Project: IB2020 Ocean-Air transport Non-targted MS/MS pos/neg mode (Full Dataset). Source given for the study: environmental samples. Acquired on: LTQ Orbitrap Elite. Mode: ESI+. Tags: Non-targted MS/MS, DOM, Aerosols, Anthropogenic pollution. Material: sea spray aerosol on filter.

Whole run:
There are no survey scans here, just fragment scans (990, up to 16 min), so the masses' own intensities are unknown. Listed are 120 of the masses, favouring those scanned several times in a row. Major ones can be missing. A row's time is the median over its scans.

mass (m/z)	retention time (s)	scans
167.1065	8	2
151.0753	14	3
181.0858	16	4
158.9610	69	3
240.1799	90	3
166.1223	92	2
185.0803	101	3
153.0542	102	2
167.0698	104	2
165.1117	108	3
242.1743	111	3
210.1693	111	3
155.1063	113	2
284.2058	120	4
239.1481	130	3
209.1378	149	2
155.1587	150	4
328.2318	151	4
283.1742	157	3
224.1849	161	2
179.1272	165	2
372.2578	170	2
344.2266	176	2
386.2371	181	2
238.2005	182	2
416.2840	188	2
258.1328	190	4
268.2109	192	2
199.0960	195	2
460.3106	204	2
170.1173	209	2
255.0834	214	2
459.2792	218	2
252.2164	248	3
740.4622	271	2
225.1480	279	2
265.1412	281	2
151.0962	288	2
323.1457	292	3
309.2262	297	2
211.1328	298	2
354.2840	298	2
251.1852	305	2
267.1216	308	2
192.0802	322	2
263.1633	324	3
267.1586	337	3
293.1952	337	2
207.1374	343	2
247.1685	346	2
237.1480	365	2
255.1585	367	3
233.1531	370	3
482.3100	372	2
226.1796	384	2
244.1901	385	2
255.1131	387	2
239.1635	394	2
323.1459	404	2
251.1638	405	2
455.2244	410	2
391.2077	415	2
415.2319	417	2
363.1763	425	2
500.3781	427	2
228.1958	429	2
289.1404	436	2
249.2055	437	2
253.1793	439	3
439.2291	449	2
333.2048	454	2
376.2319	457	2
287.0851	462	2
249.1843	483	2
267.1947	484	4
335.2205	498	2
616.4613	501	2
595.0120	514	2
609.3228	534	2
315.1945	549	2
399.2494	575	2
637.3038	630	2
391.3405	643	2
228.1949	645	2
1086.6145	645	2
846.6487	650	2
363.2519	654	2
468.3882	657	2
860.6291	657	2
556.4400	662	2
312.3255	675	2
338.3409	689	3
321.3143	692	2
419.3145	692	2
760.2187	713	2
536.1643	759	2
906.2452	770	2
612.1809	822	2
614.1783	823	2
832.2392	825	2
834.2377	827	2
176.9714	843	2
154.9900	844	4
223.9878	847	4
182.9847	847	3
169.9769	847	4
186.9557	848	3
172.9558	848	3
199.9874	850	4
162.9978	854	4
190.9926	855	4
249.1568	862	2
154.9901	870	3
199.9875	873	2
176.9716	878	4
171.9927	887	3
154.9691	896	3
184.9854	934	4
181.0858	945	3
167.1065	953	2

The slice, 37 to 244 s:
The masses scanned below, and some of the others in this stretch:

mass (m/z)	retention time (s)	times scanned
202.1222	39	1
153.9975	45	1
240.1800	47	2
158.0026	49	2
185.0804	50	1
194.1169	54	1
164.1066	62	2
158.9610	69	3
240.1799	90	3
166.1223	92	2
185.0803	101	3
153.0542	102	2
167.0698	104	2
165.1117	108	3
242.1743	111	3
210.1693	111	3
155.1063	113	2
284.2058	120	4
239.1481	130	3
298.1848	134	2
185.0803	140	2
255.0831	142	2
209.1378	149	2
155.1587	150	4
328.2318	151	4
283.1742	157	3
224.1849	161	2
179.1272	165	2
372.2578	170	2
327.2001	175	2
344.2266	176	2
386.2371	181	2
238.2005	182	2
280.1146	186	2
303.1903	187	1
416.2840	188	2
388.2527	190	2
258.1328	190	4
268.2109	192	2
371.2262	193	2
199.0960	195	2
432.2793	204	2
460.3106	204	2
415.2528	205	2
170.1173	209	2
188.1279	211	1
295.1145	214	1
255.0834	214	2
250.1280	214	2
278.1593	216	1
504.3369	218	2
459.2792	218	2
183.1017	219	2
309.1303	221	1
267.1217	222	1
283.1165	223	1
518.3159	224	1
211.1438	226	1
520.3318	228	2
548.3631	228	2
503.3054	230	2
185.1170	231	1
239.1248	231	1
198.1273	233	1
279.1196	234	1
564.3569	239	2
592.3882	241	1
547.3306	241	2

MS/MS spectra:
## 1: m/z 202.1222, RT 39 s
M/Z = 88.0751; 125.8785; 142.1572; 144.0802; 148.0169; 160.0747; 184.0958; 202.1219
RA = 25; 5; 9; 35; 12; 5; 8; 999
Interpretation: Best ion formula, uncertain: C13H16NO+. Estimated probability 0.89.
Peak formulas, by exact mass: 88.0751 = C4H10NO+; 144.0802 = C10H10N+ (C3H6O lost); 160.0747 = C10H10NO+ (C3H6 lost); 202.1219 = C13H16NO+ (precursor)

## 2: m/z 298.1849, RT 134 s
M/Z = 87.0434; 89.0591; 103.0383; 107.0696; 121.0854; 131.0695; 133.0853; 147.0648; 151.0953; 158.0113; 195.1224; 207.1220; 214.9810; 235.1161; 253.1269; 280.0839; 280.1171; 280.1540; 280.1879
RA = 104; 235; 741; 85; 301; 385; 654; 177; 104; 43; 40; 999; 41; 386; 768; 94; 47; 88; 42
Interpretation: Likely formula C12H24O7 ([M+NH4]+, ion C12H28NO7+). Estimated probability 0.96. Class: Carboxylic acids and derivatives.
Chance of each structure for C12H24O7 [M+NH4]+: CCOC(=O)COCCOCCOCCOCCO (0.48); not listed (0.52)
Peak formulas, by exact mass: 87.0434 = C4H7O2+; 89.0591 = C4H9O2+; 103.0383 = C4H7O3+; 107.0696 = C4H11O3+; 121.0854 = C5H13O3+; 131.0695 = C6H11O3+; 133.0853 = C6H13O3+; 147.0648 = C6H11O4+; 151.0953 = C6H15O4+; 195.1224 = C8H19O5+; 207.1220 = C9H19O5+ (C3H9NO2 lost); 235.1161 = C10H19O6+; 253.1269 = C10H21O7+ (C2H7N lost)

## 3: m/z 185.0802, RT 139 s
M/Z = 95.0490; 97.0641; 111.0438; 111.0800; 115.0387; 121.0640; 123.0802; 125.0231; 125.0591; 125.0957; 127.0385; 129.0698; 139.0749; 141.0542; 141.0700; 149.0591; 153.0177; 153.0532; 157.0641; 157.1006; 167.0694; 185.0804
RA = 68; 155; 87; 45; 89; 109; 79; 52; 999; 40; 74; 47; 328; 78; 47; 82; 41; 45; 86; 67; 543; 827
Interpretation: Likely formula C9H12O4 ([M+H]+, ion C9H13O4+). Estimated probability 0.80.
Peak formulas, by exact mass: 95.0490 = C6H7O+ (C3H6O3 lost); 97.0641 = C6H9O+ (C3H4O3 lost); 111.0438 = C6H7O2+ (C3H6O2 lost); 111.0800 = C7H11O+ (C2H2O3 lost); 115.0387 = C5H7O3+ (C4H6O lost); 121.0640 = C8H9O+ (CH2O2 + H2O lost); 123.0802 = C8H11O+ (CH2O3 lost); 125.0231 = C6H5O3+ (C3H8O lost); 125.0591 = C7H9O2+ (C2H4O2 lost); 127.0385 = C6H7O3+ (C3H6O lost); 139.0749 = C8H11O2+ (CH2O2 lost); 141.0542 = C7H9O3+ (C2H4O lost); 149.0591 = C9H9O2+ (2 H2O lost); 153.0532 = C8H9O3+ (CH4O lost); 167.0694 = C9H11O3+ (H2O lost); 185.0804 = C9H13O4+ (precursor)

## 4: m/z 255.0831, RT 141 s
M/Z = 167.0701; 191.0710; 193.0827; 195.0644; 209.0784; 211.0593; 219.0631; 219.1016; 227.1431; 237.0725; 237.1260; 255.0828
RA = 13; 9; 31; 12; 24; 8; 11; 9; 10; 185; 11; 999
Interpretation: Composition C10H16NaO6+; not identified further. This ion alone may not settle the call. Estimated probability 0.96.
Peak formulas, by exact mass: 167.0701 = C9H11O3+; 193.0827 = C9H14NaO3+ (CH2O3 lost); 195.0644 = C10H11O4+; 209.0784 = C9H14NaO4+ (CH2O2 lost); 237.0725 = C10H14NaO5+ (H2O lost); 255.0828 = C10H16NaO6+ (precursor)

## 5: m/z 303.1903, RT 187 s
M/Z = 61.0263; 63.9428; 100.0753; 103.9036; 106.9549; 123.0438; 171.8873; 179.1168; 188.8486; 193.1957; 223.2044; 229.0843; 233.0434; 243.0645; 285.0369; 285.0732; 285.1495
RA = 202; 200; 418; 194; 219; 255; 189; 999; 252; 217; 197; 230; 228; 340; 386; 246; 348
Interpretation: Low-mass fragments fit 100.0753 C5H10NO+.

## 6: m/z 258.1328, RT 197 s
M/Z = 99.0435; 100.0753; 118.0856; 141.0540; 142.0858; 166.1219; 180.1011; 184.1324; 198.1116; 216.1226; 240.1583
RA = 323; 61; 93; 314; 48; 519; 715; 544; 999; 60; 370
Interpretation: Likely formula C12H19NO5 ([M+H]+, ion C12H20NO5+). Estimated probability 0.74.
Peak formulas, by exact mass: 99.0435 = C5H7O2+; 100.0753 = C5H10NO+; 118.0856 = C5H12NO2+; 141.0540 = C7H9O3+; 142.0858 = C7H12NO2+; 166.1219 = C10H16NO+ (C2H4O4 lost); 180.1011 = C10H14NO2+ (C2H6O3 lost); 184.1324 = C10H18NO2+ (C2H2O3 lost); 198.1116 = C10H16NO3+ (C2H4O2 lost); 216.1226 = C10H18NO4+ (C2H2O lost)

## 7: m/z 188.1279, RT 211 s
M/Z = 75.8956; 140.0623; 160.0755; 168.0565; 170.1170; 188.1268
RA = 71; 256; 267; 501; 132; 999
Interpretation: Composition C9H18NO3+; not identified further. A better scan would help confirm this.

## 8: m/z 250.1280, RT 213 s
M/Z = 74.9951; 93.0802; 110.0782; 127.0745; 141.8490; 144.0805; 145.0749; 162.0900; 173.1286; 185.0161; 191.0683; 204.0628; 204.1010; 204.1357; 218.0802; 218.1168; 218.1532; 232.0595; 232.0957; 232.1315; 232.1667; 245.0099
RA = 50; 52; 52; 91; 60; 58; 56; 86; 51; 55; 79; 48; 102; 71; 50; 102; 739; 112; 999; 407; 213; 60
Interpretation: Composition C10H20NO6+; not identified further. A better scan would help confirm this.

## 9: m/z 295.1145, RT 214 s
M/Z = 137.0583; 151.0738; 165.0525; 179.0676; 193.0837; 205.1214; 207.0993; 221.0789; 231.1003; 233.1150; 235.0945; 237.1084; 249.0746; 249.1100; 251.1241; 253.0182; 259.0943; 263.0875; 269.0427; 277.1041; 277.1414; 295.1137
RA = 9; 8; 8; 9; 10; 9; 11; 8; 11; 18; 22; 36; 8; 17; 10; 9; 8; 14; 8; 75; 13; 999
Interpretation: Likely formula C13H20O6 ([M+Na]+, ion C13H20NaO6+). Estimated probability 0.94.
Peak formulas, by exact mass: 137.0583 = C8H9O2+; 151.0738 = C9H11O2+; 165.0525 = C7H10NaO3+; 179.0676 = C8H12NaO3+; 193.0837 = C9H14NaO3+; 207.0993 = C10H16NaO3+ (C3H4O3 lost); 237.1084 = C11H18NaO4+ (C2H2O2 lost); 251.1241 = C12H20NaO4+ (CO2 lost); 263.0875 = C12H16NaO5+ (CH4O lost); 277.1041 = C13H18NaO5+ (H2O lost); 295.1137 = C13H20NaO6+ (precursor)

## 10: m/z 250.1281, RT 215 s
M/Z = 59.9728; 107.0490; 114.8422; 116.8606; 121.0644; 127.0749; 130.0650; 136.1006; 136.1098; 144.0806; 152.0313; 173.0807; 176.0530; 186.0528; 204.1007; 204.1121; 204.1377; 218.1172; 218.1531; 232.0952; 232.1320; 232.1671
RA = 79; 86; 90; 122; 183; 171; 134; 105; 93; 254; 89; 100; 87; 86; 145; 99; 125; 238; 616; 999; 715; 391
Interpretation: Composition C10H20NO6+; not identified further. A better scan would help confirm this.

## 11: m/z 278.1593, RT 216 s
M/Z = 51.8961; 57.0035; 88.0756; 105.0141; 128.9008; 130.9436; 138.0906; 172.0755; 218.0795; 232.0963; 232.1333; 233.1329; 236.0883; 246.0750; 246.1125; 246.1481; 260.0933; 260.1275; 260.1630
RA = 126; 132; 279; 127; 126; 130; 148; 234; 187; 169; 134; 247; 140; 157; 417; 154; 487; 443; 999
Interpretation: Low-mass fragments fit 88.0756 C4H10NO+.

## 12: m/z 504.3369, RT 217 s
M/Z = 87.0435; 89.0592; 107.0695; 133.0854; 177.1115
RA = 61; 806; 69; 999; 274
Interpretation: [M+NH4]+ of C22H46O11; best candidate, uncertain: CCOCCOCCOCCOCCOCCOCCOCCOCCOCCOCCO. Estimated probability 0.64. Class: Organooxygen compounds.
Chance of each structure for C22H46O11 [M+NH4]+: CCOCCOCCOCCOCCOCCOCCOCCOCCOCCOCCO (0.64); OCCOCCOCCOCCOCCCCOCCOCCOCCOCCOCCO (0.03); not listed (0.33)
Peak formulas, by exact mass: 87.0435 = C4H7O2+; 89.0592 = C4H9O2+; 107.0695 = C4H11O3+; 133.0854 = C6H13O3+; 177.1115 = C8H17O4+

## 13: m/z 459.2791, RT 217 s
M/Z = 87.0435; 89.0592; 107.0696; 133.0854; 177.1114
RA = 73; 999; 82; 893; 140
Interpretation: Likely decaethylene glycol, OCCOCCOCCOCCOCCOCCOCCOCCOCCOCCO (C20H42O11, [M+H]+). Estimated probability 0.72. Class: Organooxygen compounds.
Chance of each structure for C20H42O11 [M+H]+: decaethylene glycol, OCCOCCOCCOCCOCCOCCOCCOCCOCCOCCO (0.72); not listed (0.28)
Peak formulas, by exact mass: 87.0435 = C4H7O2+; 89.0592 = C4H9O2+ (*CCOCCO); 107.0696 = C4H11O3+ (*OCCOCCO); 133.0854 = C6H13O3+ (*CCOCCOCCO); 177.1114 = C8H17O4+ (*CCOCCOCCOCCO)

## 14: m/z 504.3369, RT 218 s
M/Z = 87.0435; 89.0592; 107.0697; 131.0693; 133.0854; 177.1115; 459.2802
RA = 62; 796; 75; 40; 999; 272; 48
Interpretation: [M+NH4]+ of C22H46O11; best candidate, uncertain: CCOCCOCCOCCOCCOCCOCCOCCOCCOCCOCCO. Estimated probability 0.64. Class: Organooxygen compounds.
Chance of each structure for C22H46O11 [M+NH4]+: CCOCCOCCOCCOCCOCCOCCOCCOCCOCCOCCO (0.64); OCCOCCOCCOCCOCCCCOCCOCCOCCOCCOCCO (0.03); not listed (0.33)
Peak formulas, by exact mass: 87.0435 = C4H7O2+; 89.0592 = C4H9O2+; 107.0697 = C4H11O3+; 131.0693 = C6H11O3+; 133.0854 = C6H13O3+; 177.1115 = C8H17O4+

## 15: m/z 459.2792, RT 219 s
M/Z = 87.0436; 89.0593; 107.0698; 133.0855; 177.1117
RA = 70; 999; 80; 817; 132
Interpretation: Likely decaethylene glycol, OCCOCCOCCOCCOCCOCCOCCOCCOCCOCCO (C20H42O11, [M+H]+). Estimated probability 0.72. Class: Organooxygen compounds.
Chance of each structure for C20H42O11 [M+H]+: decaethylene glycol, OCCOCCOCCOCCOCCOCCOCCOCCOCCOCCO (0.72); not listed (0.28)
Peak formulas, by exact mass: 87.0436 = C4H7O2+; 89.0593 = C4H9O2+ (*CCOCCO); 107.0698 = C4H11O3+ (*OCCOCCO); 133.0855 = C6H13O3+ (*CCOCCOCCO); 177.1117 = C8H17O4+ (*CCOCCOCCOCCO)

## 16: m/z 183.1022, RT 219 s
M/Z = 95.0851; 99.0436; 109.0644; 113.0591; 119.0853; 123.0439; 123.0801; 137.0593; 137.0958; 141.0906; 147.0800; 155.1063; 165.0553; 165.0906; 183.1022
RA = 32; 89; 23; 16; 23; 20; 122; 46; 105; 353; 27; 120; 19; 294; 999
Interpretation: Losses from the precursor: H2O to 165.0906, CO to 155.1063, C2H2O to 141.0906, C2H4O2 to 123.0801. Low-mass fragments fit 165.0906 C10H13O2+, 155.1063 C9H15O2+, 141.0906 C8H13O2+, 137.0958 C9H13O+, 137.0593 C8H9O2+, 123.0801 C8H11O+, 123.0439 C7H7O2+, 119.0853 C9H11+, 109.0644 C7H9O+, 99.0436 C5H7O2+, 95.0851 C7H11+.

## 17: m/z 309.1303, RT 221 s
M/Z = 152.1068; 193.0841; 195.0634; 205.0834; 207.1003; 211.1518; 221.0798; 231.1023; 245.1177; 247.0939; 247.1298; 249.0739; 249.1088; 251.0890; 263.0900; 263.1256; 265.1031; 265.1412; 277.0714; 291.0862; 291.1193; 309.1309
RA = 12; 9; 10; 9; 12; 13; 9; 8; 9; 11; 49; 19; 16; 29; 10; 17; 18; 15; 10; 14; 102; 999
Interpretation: Likely formula C14H22O6 ([M+Na]+, ion C14H22NaO6+). Estimated probability 0.87.
Peak formulas, by exact mass: 205.0834 = C10H14NaO3+; 207.1003 = C12H15O3+; 221.0798 = C12H13O4+; 247.0939 = C12H16NaO4+ (C2H6O2 lost); 247.1298 = C13H20NaO3+ (CH2O3 lost); 249.1088 = C12H18NaO4+ (C2H4O2 lost); 251.0890 = C11H16NaO5+ (C3H6O lost); 265.1031 = C12H18NaO5+ (C2H4O lost); 291.1193 = C14H20NaO5+ (H2O lost); 309.1309 = C14H22NaO6+ (precursor)

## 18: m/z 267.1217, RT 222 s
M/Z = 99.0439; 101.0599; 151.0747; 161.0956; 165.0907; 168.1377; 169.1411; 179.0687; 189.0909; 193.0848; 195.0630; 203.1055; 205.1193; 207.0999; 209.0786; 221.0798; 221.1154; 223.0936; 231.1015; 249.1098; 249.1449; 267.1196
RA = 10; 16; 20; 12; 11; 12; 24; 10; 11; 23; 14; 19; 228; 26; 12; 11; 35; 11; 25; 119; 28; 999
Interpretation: Losses from the precursor: H2O to 249.1098, 2 H2O to 231.1015, CH2O2 to 221.1154, C2H4O2 to 207.0999.

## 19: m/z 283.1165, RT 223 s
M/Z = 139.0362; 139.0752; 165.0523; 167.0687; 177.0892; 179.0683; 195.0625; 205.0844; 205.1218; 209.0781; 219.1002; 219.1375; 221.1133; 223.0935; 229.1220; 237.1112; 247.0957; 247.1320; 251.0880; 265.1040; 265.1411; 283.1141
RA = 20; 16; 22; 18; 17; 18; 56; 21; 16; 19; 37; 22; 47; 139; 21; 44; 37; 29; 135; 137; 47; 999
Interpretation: Best ion formula, uncertain: C12H20NaO6+. Estimated probability 0.74.
Peak formulas, by exact mass: 139.0362 = C5H8NaO3+; 139.0752 = C8H11O2+; 165.0523 = C7H10NaO3+; 167.0687 = C9H11O3+; 195.0625 = C8H12NaO4+ (C4H8O2 lost); 205.0844 = C12H13O3+; 209.0781 = C9H14NaO4+ (C3H6O2 lost); 221.1133 = C11H18NaO3+ (CH2O3 lost); 223.0935 = C10H16NaO4+ (C2H4O2 lost); 251.0880 = C11H16NaO5+ (CH4O lost); 265.1040 = C12H18NaO5+ (H2O lost); 283.1141 = C12H20NaO6+ (precursor)

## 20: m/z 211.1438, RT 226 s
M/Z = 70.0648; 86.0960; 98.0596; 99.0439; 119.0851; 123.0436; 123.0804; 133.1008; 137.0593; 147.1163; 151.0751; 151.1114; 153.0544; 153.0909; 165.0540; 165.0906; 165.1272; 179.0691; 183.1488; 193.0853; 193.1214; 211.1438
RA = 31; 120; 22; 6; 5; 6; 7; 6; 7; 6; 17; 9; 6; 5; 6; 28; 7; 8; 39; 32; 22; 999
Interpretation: [M+H]+ of C11H18N2O2; probably Cyclo(proline-leucine), CC(C)CC1NC(=O)C2CCCN2C1=O or a near isomer. Estimated probability 0.77.
Peak formulas, by exact mass: 70.0648 = C4H8N+; 86.0960 = C5H12N+; 98.0596 = C5H8NO+; 99.0439 = C5H7O2+; 119.0851 = C9H11+ (C2H8N2O2 lost); 123.0436 = C7H7O2+ (C4H12N2 lost); 123.0804 = C8H11O+ (C3H8N2O lost); 133.1008 = C10H13+ (CH6N2O2 lost); 137.0593 = C8H9O2+ (C3H10N2 lost); 151.0751 = C9H11O2+ (C2H8N2 lost); 151.1114 = C10H15O+ (CH4N2O lost); 153.0909 = C9H13O2+ (C2H6N2 lost); 165.0906 = C10H13O2+ (CH6N2 lost); 183.1488 = C10H19N2O+ (CO lost); 211.1438 = C11H19N2O2+ (precursor)

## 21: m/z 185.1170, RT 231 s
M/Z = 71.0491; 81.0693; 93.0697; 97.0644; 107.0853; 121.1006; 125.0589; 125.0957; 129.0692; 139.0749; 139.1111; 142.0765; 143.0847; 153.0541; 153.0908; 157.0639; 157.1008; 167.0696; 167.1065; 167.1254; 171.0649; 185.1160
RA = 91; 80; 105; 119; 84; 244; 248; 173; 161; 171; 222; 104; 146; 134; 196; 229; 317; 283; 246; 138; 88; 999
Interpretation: Likely formula C10H16O3 ([M+H]+, ion C10H17O3+). Estimated probability 0.74.
Peak formulas, by exact mass: 71.0491 = C4H7O+; 81.0693 = C6H9+; 93.0697 = C7H9+ (C3H8O3 lost); 97.0644 = C6H9O+ (C4H8O2 lost); 107.0853 = C8H11+ (C2H6O3 lost); 121.1006 = C9H13+ (CH2O2 + H2O lost); 125.0589 = C7H9O2+ (C3H8O lost); 125.0957 = C8H13O+ (C2H4O2 lost); 139.0749 = C8H11O2+ (C2H6O lost); 139.1111 = C9H15O+ (CH2O2 lost); 153.0908 = C9H13O2+ (CH4O lost); 167.1065 = C10H15O2+ (H2O lost); 185.1160 = C10H17O3+ (precursor)

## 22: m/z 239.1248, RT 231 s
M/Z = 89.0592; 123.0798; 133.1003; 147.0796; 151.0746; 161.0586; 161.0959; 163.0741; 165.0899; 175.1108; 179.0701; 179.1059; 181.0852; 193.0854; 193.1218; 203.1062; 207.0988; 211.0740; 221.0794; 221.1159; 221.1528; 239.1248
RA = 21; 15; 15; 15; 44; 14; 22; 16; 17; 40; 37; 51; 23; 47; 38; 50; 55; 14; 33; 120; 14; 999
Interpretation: Best ion formula, uncertain: C11H20NaO4+. The call may need more than this one scan.

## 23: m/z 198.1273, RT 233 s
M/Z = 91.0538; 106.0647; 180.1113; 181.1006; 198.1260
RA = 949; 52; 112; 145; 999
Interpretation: Composition C14H16N+; not identified further. Estimated probability 0.98. Class: Benzene and substituted derivatives. A better scan would help confirm this.
Peak formulas, by exact mass: 91.0538 = C7H7+; 106.0647 = C7H8N+ (C7H8 lost); 181.1006 = C14H13+ (NH3 lost); 198.1260 = C14H16N+ (precursor)

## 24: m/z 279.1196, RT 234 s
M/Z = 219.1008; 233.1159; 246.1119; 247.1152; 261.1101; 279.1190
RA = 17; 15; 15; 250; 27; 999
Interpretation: Best ion formula, uncertain: C13H20NaO5+. This ion alone may not settle the call.

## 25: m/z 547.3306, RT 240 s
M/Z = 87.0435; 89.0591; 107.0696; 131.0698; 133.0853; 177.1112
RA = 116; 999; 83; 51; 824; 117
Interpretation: Likely dodecaethylene glycol, OCCOCCOCCOCCOCCOCCOCCOCCOCCOCCOCCOCCO (C24H50O13, [M+H]+). Estimated probability 0.84. Class: Organooxygen compounds.
Chance of each structure for C24H50O13 [M+H]+: dodecaethylene glycol, OCCOCCOCCOCCOCCOCCOCCOCCOCCOCCOCCOCCO (0.84); not listed (0.16)
Peak formulas, by exact mass: 87.0435 = C4H7O2+; 89.0591 = C4H9O2+ (*CCOCCO); 107.0696 = C4H11O3+ (*OCCOCCO); 131.0698 = C6H11O3+; 133.0853 = C6H13O3+ (*CCOCCOCCO); 177.1112 = C8H17O4+ (*CCOCCOCCOCCO)

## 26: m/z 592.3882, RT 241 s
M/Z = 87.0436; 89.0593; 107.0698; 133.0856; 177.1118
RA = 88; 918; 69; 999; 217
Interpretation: Likely formula C26H54O13 ([M+NH4]+, ion C26H58NO13+). Estimated probability 0.76. Class: Organooxygen compounds.
Chance of each structure for C26H54O13 [M+NH4]+: CCOCCOCCOCCOCCOCCOCCOCCOCCOCCOCCOCCOCCO (0.43); OCCOCCOCCOCCOCCOCCCCOCCOCCOCCOCCOCCOCCO (0.05); not listed (0.52)
Peak formulas, by exact mass: 87.0436 = C4H7O2+; 89.0593 = C4H9O2+; 107.0698 = C4H11O3+; 133.0856 = C6H13O3+; 177.1118 = C8H17O4+

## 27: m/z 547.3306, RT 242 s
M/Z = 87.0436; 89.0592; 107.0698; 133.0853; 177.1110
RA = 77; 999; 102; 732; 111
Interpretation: Likely dodecaethylene glycol, OCCOCCOCCOCCOCCOCCOCCOCCOCCOCCOCCOCCO (C24H50O13, [M+H]+). Estimated probability 0.83. Class: Organooxygen compounds.
Chance of each structure for C24H50O13 [M+H]+: dodecaethylene glycol, OCCOCCOCCOCCOCCOCCOCCOCCOCCOCCOCCOCCO (0.83); not listed (0.17)
Peak formulas, by exact mass: 87.0436 = C4H7O2+; 89.0592 = C4H9O2+ (*CCOCCO); 107.0698 = C4H11O3+ (*OCCOCCO); 133.0853 = C6H13O3+ (*CCOCCOCCO); 177.1110 = C8H17O4+ (*CCOCCOCCOCCO)

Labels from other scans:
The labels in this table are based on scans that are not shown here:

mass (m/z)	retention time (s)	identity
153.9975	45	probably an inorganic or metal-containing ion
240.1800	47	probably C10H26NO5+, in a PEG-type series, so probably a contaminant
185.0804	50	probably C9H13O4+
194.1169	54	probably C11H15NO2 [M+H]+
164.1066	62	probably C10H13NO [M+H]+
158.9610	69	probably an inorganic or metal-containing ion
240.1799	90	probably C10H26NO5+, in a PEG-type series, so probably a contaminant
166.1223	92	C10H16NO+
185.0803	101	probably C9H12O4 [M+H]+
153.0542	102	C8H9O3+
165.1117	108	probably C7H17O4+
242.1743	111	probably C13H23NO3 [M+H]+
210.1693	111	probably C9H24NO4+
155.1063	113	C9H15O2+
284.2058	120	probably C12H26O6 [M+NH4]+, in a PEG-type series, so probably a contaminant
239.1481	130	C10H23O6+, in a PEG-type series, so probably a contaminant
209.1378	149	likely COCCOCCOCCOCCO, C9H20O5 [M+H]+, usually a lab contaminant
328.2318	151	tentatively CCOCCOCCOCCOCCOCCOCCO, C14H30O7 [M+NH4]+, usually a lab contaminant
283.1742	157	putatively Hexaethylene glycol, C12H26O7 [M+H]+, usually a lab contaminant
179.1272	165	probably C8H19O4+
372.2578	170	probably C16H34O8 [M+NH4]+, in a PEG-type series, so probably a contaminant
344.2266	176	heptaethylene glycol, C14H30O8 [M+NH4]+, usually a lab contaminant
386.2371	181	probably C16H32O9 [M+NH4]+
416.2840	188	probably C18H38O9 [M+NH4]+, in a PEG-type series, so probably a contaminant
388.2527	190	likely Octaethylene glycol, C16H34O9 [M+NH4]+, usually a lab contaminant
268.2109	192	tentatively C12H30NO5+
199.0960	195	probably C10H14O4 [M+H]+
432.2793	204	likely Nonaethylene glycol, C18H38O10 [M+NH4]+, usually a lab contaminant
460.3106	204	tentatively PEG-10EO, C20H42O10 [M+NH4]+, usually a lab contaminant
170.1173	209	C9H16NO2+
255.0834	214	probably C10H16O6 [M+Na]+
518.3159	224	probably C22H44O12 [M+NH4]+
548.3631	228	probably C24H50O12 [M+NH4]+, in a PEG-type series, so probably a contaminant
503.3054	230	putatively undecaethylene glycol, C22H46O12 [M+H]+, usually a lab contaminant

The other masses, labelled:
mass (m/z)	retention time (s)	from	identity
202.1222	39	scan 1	tentatively C13H16NO+
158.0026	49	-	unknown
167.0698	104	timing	probably [M+H-H2O]+ of the molecule that gives 185.0803 (C9H12O4)
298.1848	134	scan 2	probably C12H24O7 [M+NH4]+
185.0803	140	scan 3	probably C9H12O4 [M+H]+
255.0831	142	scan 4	probably C10H16NaO6+
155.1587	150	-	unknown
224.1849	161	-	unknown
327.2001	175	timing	probably [M+H]+ of the molecule that gives 344.2266 (heptaethylene glycol), usually a lab contaminant
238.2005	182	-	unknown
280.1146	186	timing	probably [M+Na]+ of the molecule that gives 258.1328 (C12H19NO5)
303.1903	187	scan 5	unknown
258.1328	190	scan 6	probably C12H19NO5 [M+H]+
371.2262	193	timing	probably [M+H]+ of the molecule that gives 388.2527 (likely Octaethylene glycol), usually a lab contaminant
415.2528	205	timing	probably [M+H]+ of the molecule that gives 432.2793 (likely Nonaethylene glycol), usually a lab contaminant
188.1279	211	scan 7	probably C9H18NO3+
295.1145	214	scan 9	probably C13H20O6 [M+Na]+
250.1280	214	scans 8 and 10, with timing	probably [M+NH4]+ of the molecule that gives 255.0834 (C10H16O6)
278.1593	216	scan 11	unknown
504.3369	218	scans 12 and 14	tentatively CCOCCOCCOCCOCCOCCOCCOCCOCCOCCOCCO, C22H46O11 [M+NH4]+, usually a lab contaminant
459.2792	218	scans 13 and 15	likely decaethylene glycol, C20H42O11 [M+H]+, usually a lab contaminant
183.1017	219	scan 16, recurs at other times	unknown (perhaps background, or a peak's tail)
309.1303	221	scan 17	probably C14H22O6 [M+Na]+
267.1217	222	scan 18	unknown
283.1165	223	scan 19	tentatively C12H20NaO6+
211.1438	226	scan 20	likely Cyclo(proline-leucine) or an isomer, C11H18N2O2 [M+H]+
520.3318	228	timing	probably [M+NH4]+ of the molecule that gives 503.3054 (putatively undecaethylene glycol), usually a lab contaminant
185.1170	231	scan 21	probably C10H16O3 [M+H]+
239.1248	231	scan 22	tentatively C11H20NaO4+
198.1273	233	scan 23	probably C14H16N+
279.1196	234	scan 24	tentatively C13H20NaO5+
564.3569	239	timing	probably [M+NH4]+ of the molecule that gives 547.3306 (likely dodecaethylene glycol), usually a lab contaminant
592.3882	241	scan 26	probably C26H54O13 [M+NH4]+, in a PEG-type series, so probably a contaminant
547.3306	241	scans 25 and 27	likely dodecaethylene glycol, C24H50O13 [M+H]+, usually a lab contaminant

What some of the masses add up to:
- At 101 s, 2 masses probably come from one molecule, C9H12O4: 185.0803 [M+H]+ and 167.0698 [M+H-H2O]+.
- At 176 s, 2 masses probably come from one molecule, heptaethylene glycol (C14H30O8), usually a lab contaminant: 344.2266 [M+NH4]+ and 327.2001 [M+H]+.
- At 190 s, 2 masses probably come from one molecule, likely Octaethylene glycol (C16H34O9), usually a lab contaminant: 388.2527 [M+NH4]+ and 371.2262 [M+H]+.
- At 190 s, 2 masses probably come from one molecule, C12H19NO5: 258.1328 [M+H]+ and 280.1146 [M+Na]+.
- At 204 s, 2 masses probably come from one molecule, likely Nonaethylene glycol (C18H38O10), usually a lab contaminant: 432.2793 [M+NH4]+ and 415.2528 [M+H]+.
- At 214 s, 2 masses probably come from one molecule, C10H16O6: 255.0834 [M+Na]+ and 250.1280 [M+NH4]+.
- At 230 s, 2 masses probably come from one molecule, putatively undecaethylene glycol (C22H46O12), usually a lab contaminant: 503.3054 [M+H]+ and 520.3318 [M+NH4]+.
- At 241 s, 2 masses probably come from one molecule, likely dodecaethylene glycol (C24H50O13), usually a lab contaminant: 547.3306 [M+H]+ and 564.3569 [M+NH4]+.